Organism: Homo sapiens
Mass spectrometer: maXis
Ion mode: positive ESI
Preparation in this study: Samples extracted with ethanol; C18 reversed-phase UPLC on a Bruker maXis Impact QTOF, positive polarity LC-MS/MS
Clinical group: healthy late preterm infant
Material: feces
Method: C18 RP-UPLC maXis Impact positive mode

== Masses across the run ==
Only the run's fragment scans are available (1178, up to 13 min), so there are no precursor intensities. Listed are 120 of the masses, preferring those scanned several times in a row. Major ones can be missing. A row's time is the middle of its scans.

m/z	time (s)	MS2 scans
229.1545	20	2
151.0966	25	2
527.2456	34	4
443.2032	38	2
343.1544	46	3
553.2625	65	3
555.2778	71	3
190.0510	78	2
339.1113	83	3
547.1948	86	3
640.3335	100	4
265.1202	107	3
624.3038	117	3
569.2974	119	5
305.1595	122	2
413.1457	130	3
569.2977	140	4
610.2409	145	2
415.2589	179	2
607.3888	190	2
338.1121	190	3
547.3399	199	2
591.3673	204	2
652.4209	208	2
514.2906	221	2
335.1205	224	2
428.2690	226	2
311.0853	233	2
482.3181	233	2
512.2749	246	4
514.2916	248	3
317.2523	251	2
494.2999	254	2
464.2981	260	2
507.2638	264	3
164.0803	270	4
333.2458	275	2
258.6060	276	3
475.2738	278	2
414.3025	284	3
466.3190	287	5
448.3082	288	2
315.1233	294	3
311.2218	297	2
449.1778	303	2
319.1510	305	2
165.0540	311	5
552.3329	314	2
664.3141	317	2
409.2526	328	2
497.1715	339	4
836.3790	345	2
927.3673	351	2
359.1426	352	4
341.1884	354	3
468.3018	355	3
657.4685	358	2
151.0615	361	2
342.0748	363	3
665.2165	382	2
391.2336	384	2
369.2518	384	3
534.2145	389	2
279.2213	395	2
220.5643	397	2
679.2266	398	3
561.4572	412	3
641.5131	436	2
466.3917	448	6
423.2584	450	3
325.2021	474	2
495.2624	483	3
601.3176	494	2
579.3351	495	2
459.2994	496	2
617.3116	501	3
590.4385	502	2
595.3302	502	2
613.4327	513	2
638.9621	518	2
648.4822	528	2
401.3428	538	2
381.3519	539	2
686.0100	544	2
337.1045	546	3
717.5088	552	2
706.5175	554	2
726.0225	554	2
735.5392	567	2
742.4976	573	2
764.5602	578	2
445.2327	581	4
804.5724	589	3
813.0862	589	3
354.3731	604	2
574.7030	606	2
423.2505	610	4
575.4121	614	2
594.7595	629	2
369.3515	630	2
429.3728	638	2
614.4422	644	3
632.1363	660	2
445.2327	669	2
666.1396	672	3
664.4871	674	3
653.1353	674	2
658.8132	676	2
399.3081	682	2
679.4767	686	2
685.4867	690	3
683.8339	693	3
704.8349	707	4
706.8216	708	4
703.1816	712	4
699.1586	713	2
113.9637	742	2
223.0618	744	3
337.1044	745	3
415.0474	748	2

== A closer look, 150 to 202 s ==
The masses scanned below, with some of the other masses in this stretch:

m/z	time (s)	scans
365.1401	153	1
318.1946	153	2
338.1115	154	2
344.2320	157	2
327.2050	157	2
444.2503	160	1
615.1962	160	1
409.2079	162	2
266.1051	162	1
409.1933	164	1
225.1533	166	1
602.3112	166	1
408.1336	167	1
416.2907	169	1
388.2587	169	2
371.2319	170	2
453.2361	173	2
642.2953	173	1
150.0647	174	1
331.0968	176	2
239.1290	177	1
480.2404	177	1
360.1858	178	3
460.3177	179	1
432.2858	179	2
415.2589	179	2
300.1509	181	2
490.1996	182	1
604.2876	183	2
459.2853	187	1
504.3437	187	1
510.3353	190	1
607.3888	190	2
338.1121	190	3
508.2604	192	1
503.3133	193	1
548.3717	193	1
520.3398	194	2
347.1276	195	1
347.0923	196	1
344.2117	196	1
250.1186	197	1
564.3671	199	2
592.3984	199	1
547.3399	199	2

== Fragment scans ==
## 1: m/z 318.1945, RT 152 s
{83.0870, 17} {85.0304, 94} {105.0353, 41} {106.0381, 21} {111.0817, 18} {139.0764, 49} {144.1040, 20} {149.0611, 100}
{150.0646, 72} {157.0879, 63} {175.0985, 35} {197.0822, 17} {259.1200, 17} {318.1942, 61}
Tentatively the lipid CAR 8:1;O2 (C15H27NO6, [M+H]+). This scan alone may not settle the call. Estimated probability 0.55.
Assigned peaks:
  m/z 318.1942 C15H28NO6+ precursor
  m/z 259.1200 C12H19O6+ loss of C3H9N
  m/z 175.0985 C8H15O4+
  m/z 157.0879 C8H13O3+
  m/z 149.0611 C9H9O2+
  m/z 144.1040 C7H14NO2+
  m/z 139.0764 C8H11O2+
  m/z 111.0817 C7H11O+
  m/z 105.0353 C7H5O+
  m/z 85.0304 C4H5O2+
  m/z 83.0870 C6H11+

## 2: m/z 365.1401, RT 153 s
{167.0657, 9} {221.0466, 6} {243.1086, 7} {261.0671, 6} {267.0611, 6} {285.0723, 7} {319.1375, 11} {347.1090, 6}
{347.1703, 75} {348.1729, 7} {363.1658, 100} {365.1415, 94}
The ion is C20H22NaO5+. Another ion of the same compound would help confirm this.

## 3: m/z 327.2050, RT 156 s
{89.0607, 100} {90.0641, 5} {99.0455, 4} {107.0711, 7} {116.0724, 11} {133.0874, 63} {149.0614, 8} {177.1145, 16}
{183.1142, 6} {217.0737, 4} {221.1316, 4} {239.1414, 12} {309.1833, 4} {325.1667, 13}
Best ion formula, uncertain: C15H27N4O4+. This scan alone may not settle the call. Estimated probability 0.53.
Assigned peaks:
  m/z 239.1414 C12H19N2O3+ loss of C3H8N2O
  m/z 221.1316 C12H17N2O2+
  m/z 183.1142 C9H15N2O2+
  m/z 149.0614 C9H9O2+
  m/z 116.0724 C5H10NO2+
  m/z 107.0711 C4H11O3+
  m/z 99.0455 C5H7O2+

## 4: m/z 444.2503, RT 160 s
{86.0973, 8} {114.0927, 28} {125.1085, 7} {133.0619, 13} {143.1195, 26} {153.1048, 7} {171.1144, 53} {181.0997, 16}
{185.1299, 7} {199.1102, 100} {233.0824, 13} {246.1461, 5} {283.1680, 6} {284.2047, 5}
C19H34N5O7+; most likely C19H33N5O7 as [M+H]+. No structure assigned. This scan alone may not settle the call. Estimated probability 0.70.
Assigned peaks:
  m/z 283.1680 C14H23N2O4+
  m/z 246.1461 C10H20N3O4+
  m/z 185.1299 C9H17N2O2+
  m/z 171.1144 C8H15N2O2+
  m/z 143.1195 C7H15N2O+
  m/z 133.0619 C4H9N2O3+
  m/z 125.1085 C7H13N2+
  m/z 114.0927 C6H12NO+
  m/z 86.0973 C5H12N+

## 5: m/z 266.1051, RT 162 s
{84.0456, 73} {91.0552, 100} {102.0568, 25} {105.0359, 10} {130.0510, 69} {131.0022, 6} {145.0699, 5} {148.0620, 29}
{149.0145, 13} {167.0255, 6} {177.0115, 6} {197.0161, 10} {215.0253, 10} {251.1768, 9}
[M+H]+ of C13H15NO5, probably N-Phenylacetylglutamic acid, O=C(O)CCC(NC(=O)Cc1ccccc1)C(=O)O. Estimated probability 0.83.
Structure candidates for C13H15NO5 [M+H]+, most likely first:
  N-Phenylacetylglutamic acid, O=C(O)CCC(NC(=O)Cc1ccccc1)C(=O)O 83%
  other 17%
Assigned peaks:
  m/z 148.0620 C5H10NO4+ from *NC(CCC(=O)O)C(=O)O
  m/z 130.0510 C5H8NO3+
  m/z 102.0568 C4H8NO2+
  m/z 91.0552 C7H7+ benzyl/tropylium
  m/z 84.0456 C4H6NO+

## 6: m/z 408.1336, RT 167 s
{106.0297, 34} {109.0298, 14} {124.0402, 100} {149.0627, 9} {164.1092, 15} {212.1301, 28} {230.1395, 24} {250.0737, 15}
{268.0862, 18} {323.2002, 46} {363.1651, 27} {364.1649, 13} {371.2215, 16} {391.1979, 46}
Best ion formula, uncertain: C19H22NO9+. This scan alone may not settle the call. Estimated probability 0.72.
Assigned peaks:
  m/z 250.0737 C12H12NO5+
  m/z 212.1301 C11H18NO3+
  m/z 164.1092 C10H14NO+
  m/z 124.0402 C6H6NO2+
  m/z 109.0298 C6H5O2+
  m/z 106.0297 C6H4NO+

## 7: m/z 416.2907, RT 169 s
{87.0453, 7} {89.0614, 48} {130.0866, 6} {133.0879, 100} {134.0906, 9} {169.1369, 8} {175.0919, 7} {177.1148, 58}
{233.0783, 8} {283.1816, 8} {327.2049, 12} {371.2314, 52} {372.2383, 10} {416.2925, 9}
Best ion formula, uncertain: C18H42NO9+. This scan alone may not settle the call. Estimated probability 0.74.
Assigned peaks:
  m/z 371.2314 C16H35O9+ loss of C2H7N
  m/z 327.2049 C14H31O8+ loss of C4H11NO
  m/z 133.0879 C6H13O3+
  m/z 89.0614 C4H9O2+
  m/z 87.0453 C4H7O2+

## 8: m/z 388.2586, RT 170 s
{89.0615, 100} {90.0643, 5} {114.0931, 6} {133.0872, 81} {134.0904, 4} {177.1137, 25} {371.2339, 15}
[M+NH4]+ of C16H34O9, probably Octaethylene glycol, OCCOCCOCCOCCOCCOCCOCCOCCO. This scan alone may not settle the call. Estimated probability 0.73.
Structure candidates for C16H34O9 [M+NH4]+, most likely first:
  Octaethylene glycol, OCCOCCOCCOCCOCCOCCOCCOCCO 73%
  other 27%
Assigned peaks:
  m/z 177.1137 C8H17O4+ from *CCOCCOCCOCCO
  m/z 133.0872 C6H13O3+ from *CCOCCOCCO
  m/z 89.0615 C4H9O2+ from *CCOCCO

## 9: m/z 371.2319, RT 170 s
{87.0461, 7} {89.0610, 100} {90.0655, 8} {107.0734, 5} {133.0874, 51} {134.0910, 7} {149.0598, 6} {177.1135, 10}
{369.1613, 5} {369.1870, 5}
Appears at about the same time as scan 8, and the two masses fit one molecule, C16H34O9, as [M+NH4]+ there and [M+H]+ here. [M+H]+ of C16H34O9, probably Octaethylene glycol, OCCOCCOCCOCCOCCOCCOCCOCCO. Estimated probability 0.90. Likely class: Organooxygen compounds.
Structure candidates for C16H34O9 [M+H]+, most likely first:
  Octaethylene glycol, OCCOCCOCCOCCOCCOCCOCCOCCO 90%
  other 10%
Assigned peaks:
  m/z 177.1135 C8H17O4+ from *CCOCCOCCOCCO
  m/z 149.0598 C9H9O2+
  m/z 133.0874 C6H13O3+ from *CCOCCOCCO
  m/z 89.0610 C4H9O2+ from *CCOCCO
  m/z 87.0461 C4H7O2+

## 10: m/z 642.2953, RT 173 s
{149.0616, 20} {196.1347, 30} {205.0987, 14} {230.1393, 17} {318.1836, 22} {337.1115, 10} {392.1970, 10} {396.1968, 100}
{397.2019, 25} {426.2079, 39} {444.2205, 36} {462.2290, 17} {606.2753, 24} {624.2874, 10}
Best ion formula, uncertain: C29H44N3O13+. Estimated probability 0.53.
Assigned peaks:
  m/z 426.2079 C16H32N3O10+
  m/z 396.1968 C15H30N3O9+
  m/z 318.1836 C17H24N3O3+
  m/z 230.1393 C11H20NO4+
  m/z 205.0987 C11H13N2O2+
  m/z 196.1347 C11H18NO2+
  m/z 149.0616 C9H9O2+

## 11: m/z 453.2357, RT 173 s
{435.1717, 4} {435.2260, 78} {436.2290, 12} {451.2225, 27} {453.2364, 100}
C19H34N4NaO7+; most likely C19H34N4O7 as [M+Na]+. No structure assigned. Another ion of the same compound would help confirm this. Estimated probability 0.86.
Assigned peaks:
  m/z 453.2364 C19H34N4NaO7+ precursor
  m/z 435.2260 C19H32N4NaO6+ loss of H2O

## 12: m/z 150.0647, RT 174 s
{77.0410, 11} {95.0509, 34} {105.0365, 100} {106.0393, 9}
C7H8N3O+; most likely C7H7N3O as [M+H]+. No structure assigned. Some main peaks are unassigned, so the spectrum may be mixed.

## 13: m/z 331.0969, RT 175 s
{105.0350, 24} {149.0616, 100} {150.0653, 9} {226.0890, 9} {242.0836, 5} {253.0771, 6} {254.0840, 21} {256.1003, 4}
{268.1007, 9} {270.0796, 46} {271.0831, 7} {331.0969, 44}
Best ion formula, uncertain: C19H16NaO4+. Another ion of the same compound would help confirm this. Estimated probability 0.54.
Assigned peaks:
  m/z 331.0969 C19H16NaO4+ precursor
  m/z 149.0616 C9H9O2+
  m/z 105.0350 C7H5O+

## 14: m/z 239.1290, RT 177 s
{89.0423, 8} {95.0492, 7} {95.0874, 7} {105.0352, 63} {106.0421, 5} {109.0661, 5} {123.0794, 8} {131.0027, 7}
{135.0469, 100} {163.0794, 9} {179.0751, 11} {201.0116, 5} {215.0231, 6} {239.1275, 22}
Best ion formula, uncertain: C13H19O4+. This scan alone may not settle the call. Some main peaks are unassigned, so the spectrum may be mixed.

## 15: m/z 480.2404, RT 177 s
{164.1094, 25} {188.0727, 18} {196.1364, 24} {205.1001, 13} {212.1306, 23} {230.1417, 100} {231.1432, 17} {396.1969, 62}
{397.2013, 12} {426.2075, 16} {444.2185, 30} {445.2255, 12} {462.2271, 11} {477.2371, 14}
C23H34N3O8+; most likely C23H33N3O8 as [M+H]+. No structure assigned. Estimated probability 0.79. Likely class: Carboxylic acids and derivatives. This scan alone may not settle the call.
Structure candidates for C23H33N3O8 [M+H]+, most likely first:
  CC(C)CC(NCC(=O)C(O)C(O)C(O)CO)C(=O)NC(Cc1c[nH]c2ccccc12)C(=O)O (in silico) 11%
  CCC(C)C(NCC(=O)C(O)C(O)C(O)CO)C(=O)NC(Cc1c[nH]c2ccccc12)C(=O)O (in silico) 3%
  other 86%
Assigned peaks:
  m/z 462.2271 C23H32N3O7+ loss of H2O
  m/z 444.2185 C23H30N3O6+ loss of 2 H2O
  m/z 426.2075 C23H28N3O5+ loss of 3 H2O
  m/z 396.1969 C22H26N3O4+
  m/z 212.1306 C11H18NO3+
  m/z 188.0727 C11H10NO2+
  m/z 164.1094 C10H14NO+

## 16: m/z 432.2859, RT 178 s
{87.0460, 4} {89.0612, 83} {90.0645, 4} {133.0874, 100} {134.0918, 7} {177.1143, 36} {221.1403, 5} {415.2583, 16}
[M+NH4]+ of C18H38O10, probably Nonaethylene glycol, OCCOCCOCCOCCOCCOCCOCCOCCOCCO. Estimated probability 0.88.
Structure candidates for C18H38O10 [M+NH4]+, most likely first:
  Nonaethylene glycol, OCCOCCOCCOCCOCCOCCOCCOCCOCCO 88%
  other 12%
Assigned peaks:
  m/z 415.2583 C18H39O10+ loss of NH3
  m/z 221.1403 C10H21O5+ from *CCOCCOCCOCCOCCO
  m/z 177.1143 C8H17O4+ from *CCOCCOCCOCCO
  m/z 133.0874 C6H13O3+ from *CCOCCOCCO
  m/z 89.0612 C4H9O2+ from *CCOCCO
  m/z 87.0460 C4H7O2+

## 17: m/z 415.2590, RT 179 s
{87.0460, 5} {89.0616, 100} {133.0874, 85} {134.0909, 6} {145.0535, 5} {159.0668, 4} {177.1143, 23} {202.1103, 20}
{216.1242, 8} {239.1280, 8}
Appears at about the same time as scan 16, and the two masses fit one molecule, C18H38O10, as [M+NH4]+ there and [M+H]+ here. [M+H]+ of C18H38O10, probably Nonaethylene glycol, OCCOCCOCCOCCOCCOCCOCCOCCOCCO. Estimated probability 0.79.
Structure candidates for C18H38O10 [M+H]+, most likely first:
  Nonaethylene glycol, OCCOCCOCCOCCOCCOCCOCCOCCOCCO 79%
  other 21%
Assigned peaks:
  m/z 177.1143 C8H17O4+ from *CCOCCOCCOCCO
  m/z 159.0668 C7H11O4+
  m/z 133.0874 C6H13O3+ from *CCOCCOCCO
  m/z 89.0616 C4H9O2+ from *CCOCCO
  m/z 87.0460 C4H7O2+

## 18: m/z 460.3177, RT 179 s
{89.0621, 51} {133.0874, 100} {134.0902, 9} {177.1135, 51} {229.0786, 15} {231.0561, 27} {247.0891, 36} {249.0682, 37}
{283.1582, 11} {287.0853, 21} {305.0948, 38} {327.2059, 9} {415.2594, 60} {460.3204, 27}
Best ion formula, uncertain: C20H46NO10+. This scan alone may not settle the call. Estimated probability 0.71.
Structure candidates for C20H42O10 [M+NH4]+, most likely first:
  PEG-10EO, CCOCCOCCOCCOCCOCCOCCOCCOCCOCCO 8%
  CCC(O)COCCOCCOCCOCCOCCOCCOCCOCCO 3%
  other 89%
Assigned peaks:
  m/z 415.2594 C18H39O10+ loss of C2H7N
  m/z 177.1135 C8H17O4+
  m/z 133.0874 C6H13O3+

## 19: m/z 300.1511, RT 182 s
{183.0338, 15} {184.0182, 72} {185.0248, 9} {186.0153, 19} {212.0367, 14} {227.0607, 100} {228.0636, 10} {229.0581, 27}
[M+H]+ of C14H22ClN3O2; best candidate, uncertain: Metoclopramide, CCN(CC)CCNC(=O)c1cc(Cl)c(N)cc1OC. This scan alone may not settle the call. Estimated probability 0.57.
Structure candidates for C14H22ClN3O2 [M+H]+, most likely first:
  Metoclopramide, CCN(CC)CCNC(=O)c1cc(Cl)c(N)cc1OC 57%
  other 43%
Assigned peaks:
  m/z 227.0607 C10H12ClN2O2+ loss of C4H11N
  m/z 184.0182 C8H7ClNO2+
  m/z 183.0338 C8H8ClN2O+

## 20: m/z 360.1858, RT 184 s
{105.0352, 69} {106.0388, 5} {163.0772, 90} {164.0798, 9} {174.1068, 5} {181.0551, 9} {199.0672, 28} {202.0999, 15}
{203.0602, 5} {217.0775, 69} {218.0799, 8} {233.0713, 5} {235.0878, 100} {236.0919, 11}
Best ion formula, uncertain: C20H26NO5+. This scan alone may not settle the call. Some main peaks are unassigned, so the spectrum may be mixed.

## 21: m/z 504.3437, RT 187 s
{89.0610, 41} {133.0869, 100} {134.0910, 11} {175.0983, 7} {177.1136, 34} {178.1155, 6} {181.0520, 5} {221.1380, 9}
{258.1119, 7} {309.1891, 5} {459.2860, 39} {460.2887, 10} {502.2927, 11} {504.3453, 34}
[M+NH4]+ of C22H46O11; best candidate, uncertain: CCOCCOCCOCCOCCOCCOCCOCCOCCOCCOCCO. This scan alone may not settle the call. Estimated probability 0.54.
Structure candidates for C22H46O11 [M+NH4]+, most likely first:
  CCOCCOCCOCCOCCOCCOCCOCCOCCOCCOCCO 54%
  OCCOCCOCCOCCOCCCCOCCOCCOCCOCCOCCO 3%
  other 43%
Assigned peaks:
  m/z 504.3453 C22H50NO11+ precursor
  m/z 459.2860 C20H43O11+ loss of C2H7N
  m/z 221.1380 C10H21O5+
  m/z 181.0520 C9H9O4+
  m/z 177.1136 C8H17O4+
  m/z 175.0983 C8H15O4+
  m/z 133.0869 C6H13O3+
  m/z 89.0610 C4H9O2+

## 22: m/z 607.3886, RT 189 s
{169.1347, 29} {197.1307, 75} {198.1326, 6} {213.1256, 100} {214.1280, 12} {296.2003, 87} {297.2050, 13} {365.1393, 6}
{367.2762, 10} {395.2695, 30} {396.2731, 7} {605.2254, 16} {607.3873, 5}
C30H51N6O7+; most likely C30H50N6O7 as [M+H]+. No structure assigned. This scan alone may not settle the call. Estimated probability 0.77.
Structure candidates for C30H50N6O7 [M+H]+, most likely first:
  CC(C)C(NC(=O)C1CCCN1)C(=O)NC(C(=O)NC(C(=O)N1CCCC1C(=O)N1CCCC1C(=O)O)C(C)C)C(C)C 45%
  CC(C)C(N)C(=O)N1CCCC1C(=O)NC(C(=O)NC(C(=O)N1CCCC1C(=O)N1CCCC1C(=O)O)C(C)C)C(C)C (in silico) 3%
  other 52%
Assigned peaks:
  m/z 607.3873 C30H51N6O7+ precursor
  m/z 367.2762 C24H35N2O+
  m/z 365.1393 C17H21N2O7+
  m/z 213.1256 C10H17N2O3+
  m/z 197.1307 C10H17N2O2+
  m/z 169.1347 C9H17N2O+

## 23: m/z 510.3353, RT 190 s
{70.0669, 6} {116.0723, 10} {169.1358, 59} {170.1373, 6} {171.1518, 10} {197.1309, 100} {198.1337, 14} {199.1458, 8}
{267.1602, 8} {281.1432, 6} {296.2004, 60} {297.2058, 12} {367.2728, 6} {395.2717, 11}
C25H44N5O6+; most likely C25H43N5O6 as [M+H]+. No structure assigned. This scan alone may not settle the call. Estimated probability 0.78.
Structure candidates for C25H43N5O6 [M+H]+, most likely first:
  CC(C)C(NC(=O)C1CCCN1)C(=O)NC(C(=O)NC(C(=O)N1CCCC1C(=O)O)C(C)C)C(C)C (in silico) 11%
  CC(C)C(N)C(=O)NC(C(=O)N1CCCC1C(=O)NC(C(=O)N1CCCC1C(=O)O)C(C)C)C(C)C 6%
  CC(C)C(N)C(=O)NC(C(=O)NC(C(=O)N1CCCC1C(=O)N1CCCC1C(=O)O)C(C)C)C(C)C 5%
  other 78%
Assigned peaks:
  m/z 296.2004 C15H26N3O3+
  m/z 199.1458 C10H19N2O2+
  m/z 171.1518 C9H19N2O+
  m/z 169.1358 C9H17N2O+
  m/z 116.0723 C5H10NO2+
  m/z 70.0669 C4H8N+

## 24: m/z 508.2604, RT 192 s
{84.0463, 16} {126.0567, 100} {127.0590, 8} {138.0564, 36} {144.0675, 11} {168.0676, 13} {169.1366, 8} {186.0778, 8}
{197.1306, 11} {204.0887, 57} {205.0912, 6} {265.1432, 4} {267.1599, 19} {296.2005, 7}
Best ion formula, uncertain: C26H38NO9+. Estimated probability 0.59.
Structure candidates for C26H37NO9 [M+H]+, most likely first:
  CC(=O)NC1C(OC2C(O)C(O)C3(C)CCC4c5ccc(O)cc5CCC4C23)OC(CO)C(O)C1O 27%
  CC(=O)NC1C(OC2C(O)C(O)C3C4CCc5cc(O)ccc5C4CCC23C)OC(CO)C(O)C1O (in silico) 4%
  CC(=O)NC1C(OC2C(O)C3C4CCc5cc(O)ccc5C4CCC3(C)C2O)OC(CO)C(O)C1O (in silico) 3%
  other 66%
Assigned peaks:
  m/z 296.2005 C20H26NO+
  m/z 267.1599 C15H23O4+
  m/z 265.1432 C15H21O4+
  m/z 204.0887 C8H14NO5+
  m/z 186.0778 C8H12NO4+
  m/z 168.0676 C8H10NO3+
  m/z 144.0675 C6H10NO3+
  m/z 138.0564 C7H8NO2+
  m/z 126.0567 C6H8NO2+
  m/z 84.0463 C4H6NO+

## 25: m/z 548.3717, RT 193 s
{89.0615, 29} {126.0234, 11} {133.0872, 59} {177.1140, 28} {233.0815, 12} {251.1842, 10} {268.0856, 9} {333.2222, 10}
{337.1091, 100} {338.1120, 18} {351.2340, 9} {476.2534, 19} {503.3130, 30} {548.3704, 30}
Best ion formula, uncertain: C24H54NO12+. This scan alone may not settle the call. Estimated probability 0.66.
Structure candidates for C24H50O12 [M+NH4]+, most likely first:
  CCOCCOCCOCCOCCOCCOCCOCCOCCOCCOCCOCCO (in silico) 10%
  other 90%
Assigned peaks:
  m/z 548.3704 C24H54NO12+ precursor
  m/z 503.3130 C22H47O12+ loss of C2H7N
  m/z 251.1842 C12H27O5+
  m/z 233.0815 C13H13O4+
  m/z 177.1140 C8H17O4+
  m/z 133.0872 C6H13O3+
  m/z 89.0615 C4H9O2+

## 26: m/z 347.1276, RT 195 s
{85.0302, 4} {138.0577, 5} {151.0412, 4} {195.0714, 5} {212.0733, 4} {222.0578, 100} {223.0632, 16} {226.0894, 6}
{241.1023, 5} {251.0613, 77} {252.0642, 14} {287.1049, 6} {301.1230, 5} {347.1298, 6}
Best ion formula, uncertain: C17H19N2O6+. This scan alone may not settle the call. Estimated probability 0.73.
Assigned peaks:
  m/z 287.1049 C15H15N2O4+ loss of C2H4O2
  m/z 226.0894 C14H12NO2+
  m/z 222.0578 C14H8NO2+
  m/z 212.0733 C13H10NO2+
  m/z 151.0412 C8H7O3+
  m/z 85.0302 C4H5O2+

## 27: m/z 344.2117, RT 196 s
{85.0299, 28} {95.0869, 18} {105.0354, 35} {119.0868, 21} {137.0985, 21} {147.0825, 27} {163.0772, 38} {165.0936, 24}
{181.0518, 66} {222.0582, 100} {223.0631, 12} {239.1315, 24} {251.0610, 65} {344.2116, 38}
Best ion formula, uncertain: C17H30NO6+. Estimated probability 0.56.
Assigned peaks:
  m/z 344.2116 C17H30NO6+ precursor
  m/z 181.0518 C9H9O4+
  m/z 165.0936 C10H13O2+
  m/z 163.0772 C10H11O2+
  m/z 147.0825 C10H11O+
  m/z 119.0868 C9H11+
  m/z 105.0354 C7H5O+
  m/z 95.0869 C7H11+
  m/z 85.0299 C4H5O2+

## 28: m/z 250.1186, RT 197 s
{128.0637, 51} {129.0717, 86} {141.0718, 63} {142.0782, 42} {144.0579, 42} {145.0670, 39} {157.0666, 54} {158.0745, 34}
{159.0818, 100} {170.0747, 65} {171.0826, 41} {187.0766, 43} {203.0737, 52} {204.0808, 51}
Best ion formula, uncertain: C14H17O4+. The selected precursor is its M+1 isotope peak. Estimated probability 0.66.

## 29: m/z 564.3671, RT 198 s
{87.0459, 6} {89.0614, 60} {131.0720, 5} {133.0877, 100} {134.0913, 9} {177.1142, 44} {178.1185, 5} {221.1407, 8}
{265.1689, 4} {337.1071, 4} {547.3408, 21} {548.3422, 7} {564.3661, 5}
Best ion formula, uncertain: C24H54NO13+. This scan alone may not settle the call. Estimated probability 0.66.
Structure candidates for C24H50O13 [M+NH4]+, most likely first:
  dodecaethylene glycol, OCCOCCOCCOCCOCCOCCOCCOCCOCCOCCOCCOCCO 29%
  other 71%
Assigned peaks:
  m/z 564.3661 C24H54NO13+ precursor
  m/z 547.3408 C24H51O13+ loss of NH3
  m/z 221.1407 C10H21O5+
  m/z 177.1142 C8H17O4+
  m/z 133.0877 C6H13O3+
  m/z 131.0720 C6H11O3+
  m/z 89.0614 C4H9O2+
  m/z 87.0459 C4H7O2+

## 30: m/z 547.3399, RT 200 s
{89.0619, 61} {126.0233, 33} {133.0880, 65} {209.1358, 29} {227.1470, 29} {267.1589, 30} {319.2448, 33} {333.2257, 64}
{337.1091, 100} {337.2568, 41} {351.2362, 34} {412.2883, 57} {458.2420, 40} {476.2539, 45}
Best ion formula, uncertain: C24H51O13+. This scan alone may not settle the call.

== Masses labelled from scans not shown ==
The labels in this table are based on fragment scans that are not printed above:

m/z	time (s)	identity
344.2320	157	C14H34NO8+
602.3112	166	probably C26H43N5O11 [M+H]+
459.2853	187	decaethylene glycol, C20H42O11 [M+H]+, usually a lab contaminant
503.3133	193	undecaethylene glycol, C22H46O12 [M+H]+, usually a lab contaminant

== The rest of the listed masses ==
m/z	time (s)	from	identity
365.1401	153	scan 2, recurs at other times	probably C20H22NaO5+ (perhaps background, or a peak's tail)
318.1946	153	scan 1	tentatively CAR 8:1;O2, C15H27NO6 [M+H]+
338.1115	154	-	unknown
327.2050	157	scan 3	tentatively C15H27N4O4+
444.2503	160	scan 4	probably C19H33N5O7 [M+H]+
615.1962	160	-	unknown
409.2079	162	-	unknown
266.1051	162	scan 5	likely N-Phenylacetylglutamic acid, C13H15NO5 [M+H]+
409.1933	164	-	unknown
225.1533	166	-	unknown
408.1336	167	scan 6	tentatively C19H22NO9+
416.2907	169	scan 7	tentatively C18H42NO9+, in a PEG-type series, so probably a contaminant
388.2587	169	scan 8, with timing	probably [M+NH4]+ of the molecule that gives 371.2319 (likely Octaethylene glycol), usually a lab contaminant
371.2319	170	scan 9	likely Octaethylene glycol, C16H34O9 [M+H]+, usually a lab contaminant
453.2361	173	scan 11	probably C19H34N4O7 [M+Na]+
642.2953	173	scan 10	tentatively C29H44N3O13+
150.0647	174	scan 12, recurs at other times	probably C7H7N3O [M+H]+ (the spectrum may be mixed) (perhaps background, or a peak's tail)
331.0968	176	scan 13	tentatively C19H16NaO4+
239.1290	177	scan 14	tentatively C13H19O4+ (the spectrum may be mixed)
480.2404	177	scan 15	probably C23H33N3O8 [M+H]+
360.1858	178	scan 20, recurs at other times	tentatively C20H26NO5+ (the spectrum may be mixed) (perhaps background, or a peak's tail)
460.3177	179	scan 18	tentatively C20H46NO10+, in a PEG-type series, so probably a contaminant
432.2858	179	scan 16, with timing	probably [M+NH4]+ of the molecule that gives 415.2589 (likely Nonaethylene glycol), usually a lab contaminant
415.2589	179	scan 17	likely Nonaethylene glycol, C18H38O10 [M+H]+, usually a lab contaminant
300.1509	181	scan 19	tentatively Metoclopramide, C14H22ClN3O2 [M+H]+
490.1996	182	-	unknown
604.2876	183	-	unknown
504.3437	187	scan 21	tentatively CCOCCOCCOCCOCCOCCOCCOCCOCCOCCOCCO, C22H46O11 [M+NH4]+, usually a lab contaminant
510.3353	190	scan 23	probably C25H43N5O6 [M+H]+
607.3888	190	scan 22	probably C30H50N6O7 [M+H]+
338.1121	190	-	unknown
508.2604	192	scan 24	tentatively C26H38NO9+
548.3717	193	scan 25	tentatively C24H54NO12+, in a PEG-type series, so probably a contaminant
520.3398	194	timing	probably [M+NH4]+ of the molecule that gives 503.3133 (undecaethylene glycol), usually a lab contaminant
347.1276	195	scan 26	tentatively C17H19N2O6+
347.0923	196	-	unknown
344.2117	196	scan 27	tentatively C17H30NO6+
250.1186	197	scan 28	perhaps an isotope peak of C14H17O4+
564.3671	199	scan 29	tentatively C24H54NO13+, in a PEG-type series, so probably a contaminant
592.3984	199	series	probably an ethoxylated polymer, in a series 44.026 Da apart in neutral mass
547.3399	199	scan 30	tentatively C24H51O13+, in a PEG-type series, so probably a contaminant

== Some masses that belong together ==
- At 170 s, 2 masses probably come from one molecule, likely Octaethylene glycol (C16H34O9), usually a lab contaminant: 371.2319 [M+H]+ and 388.2587 [M+NH4]+.
- At 179 s, 2 masses probably come from one molecule, likely Nonaethylene glycol (C18H38O10), usually a lab contaminant: 415.2589 [M+H]+ and 432.2858 [M+NH4]+.
- At 193 s, 2 masses probably come from one molecule, undecaethylene glycol (C22H46O12), usually a lab contaminant: 503.3133 [M+H]+ and 520.3398 [M+NH4]+.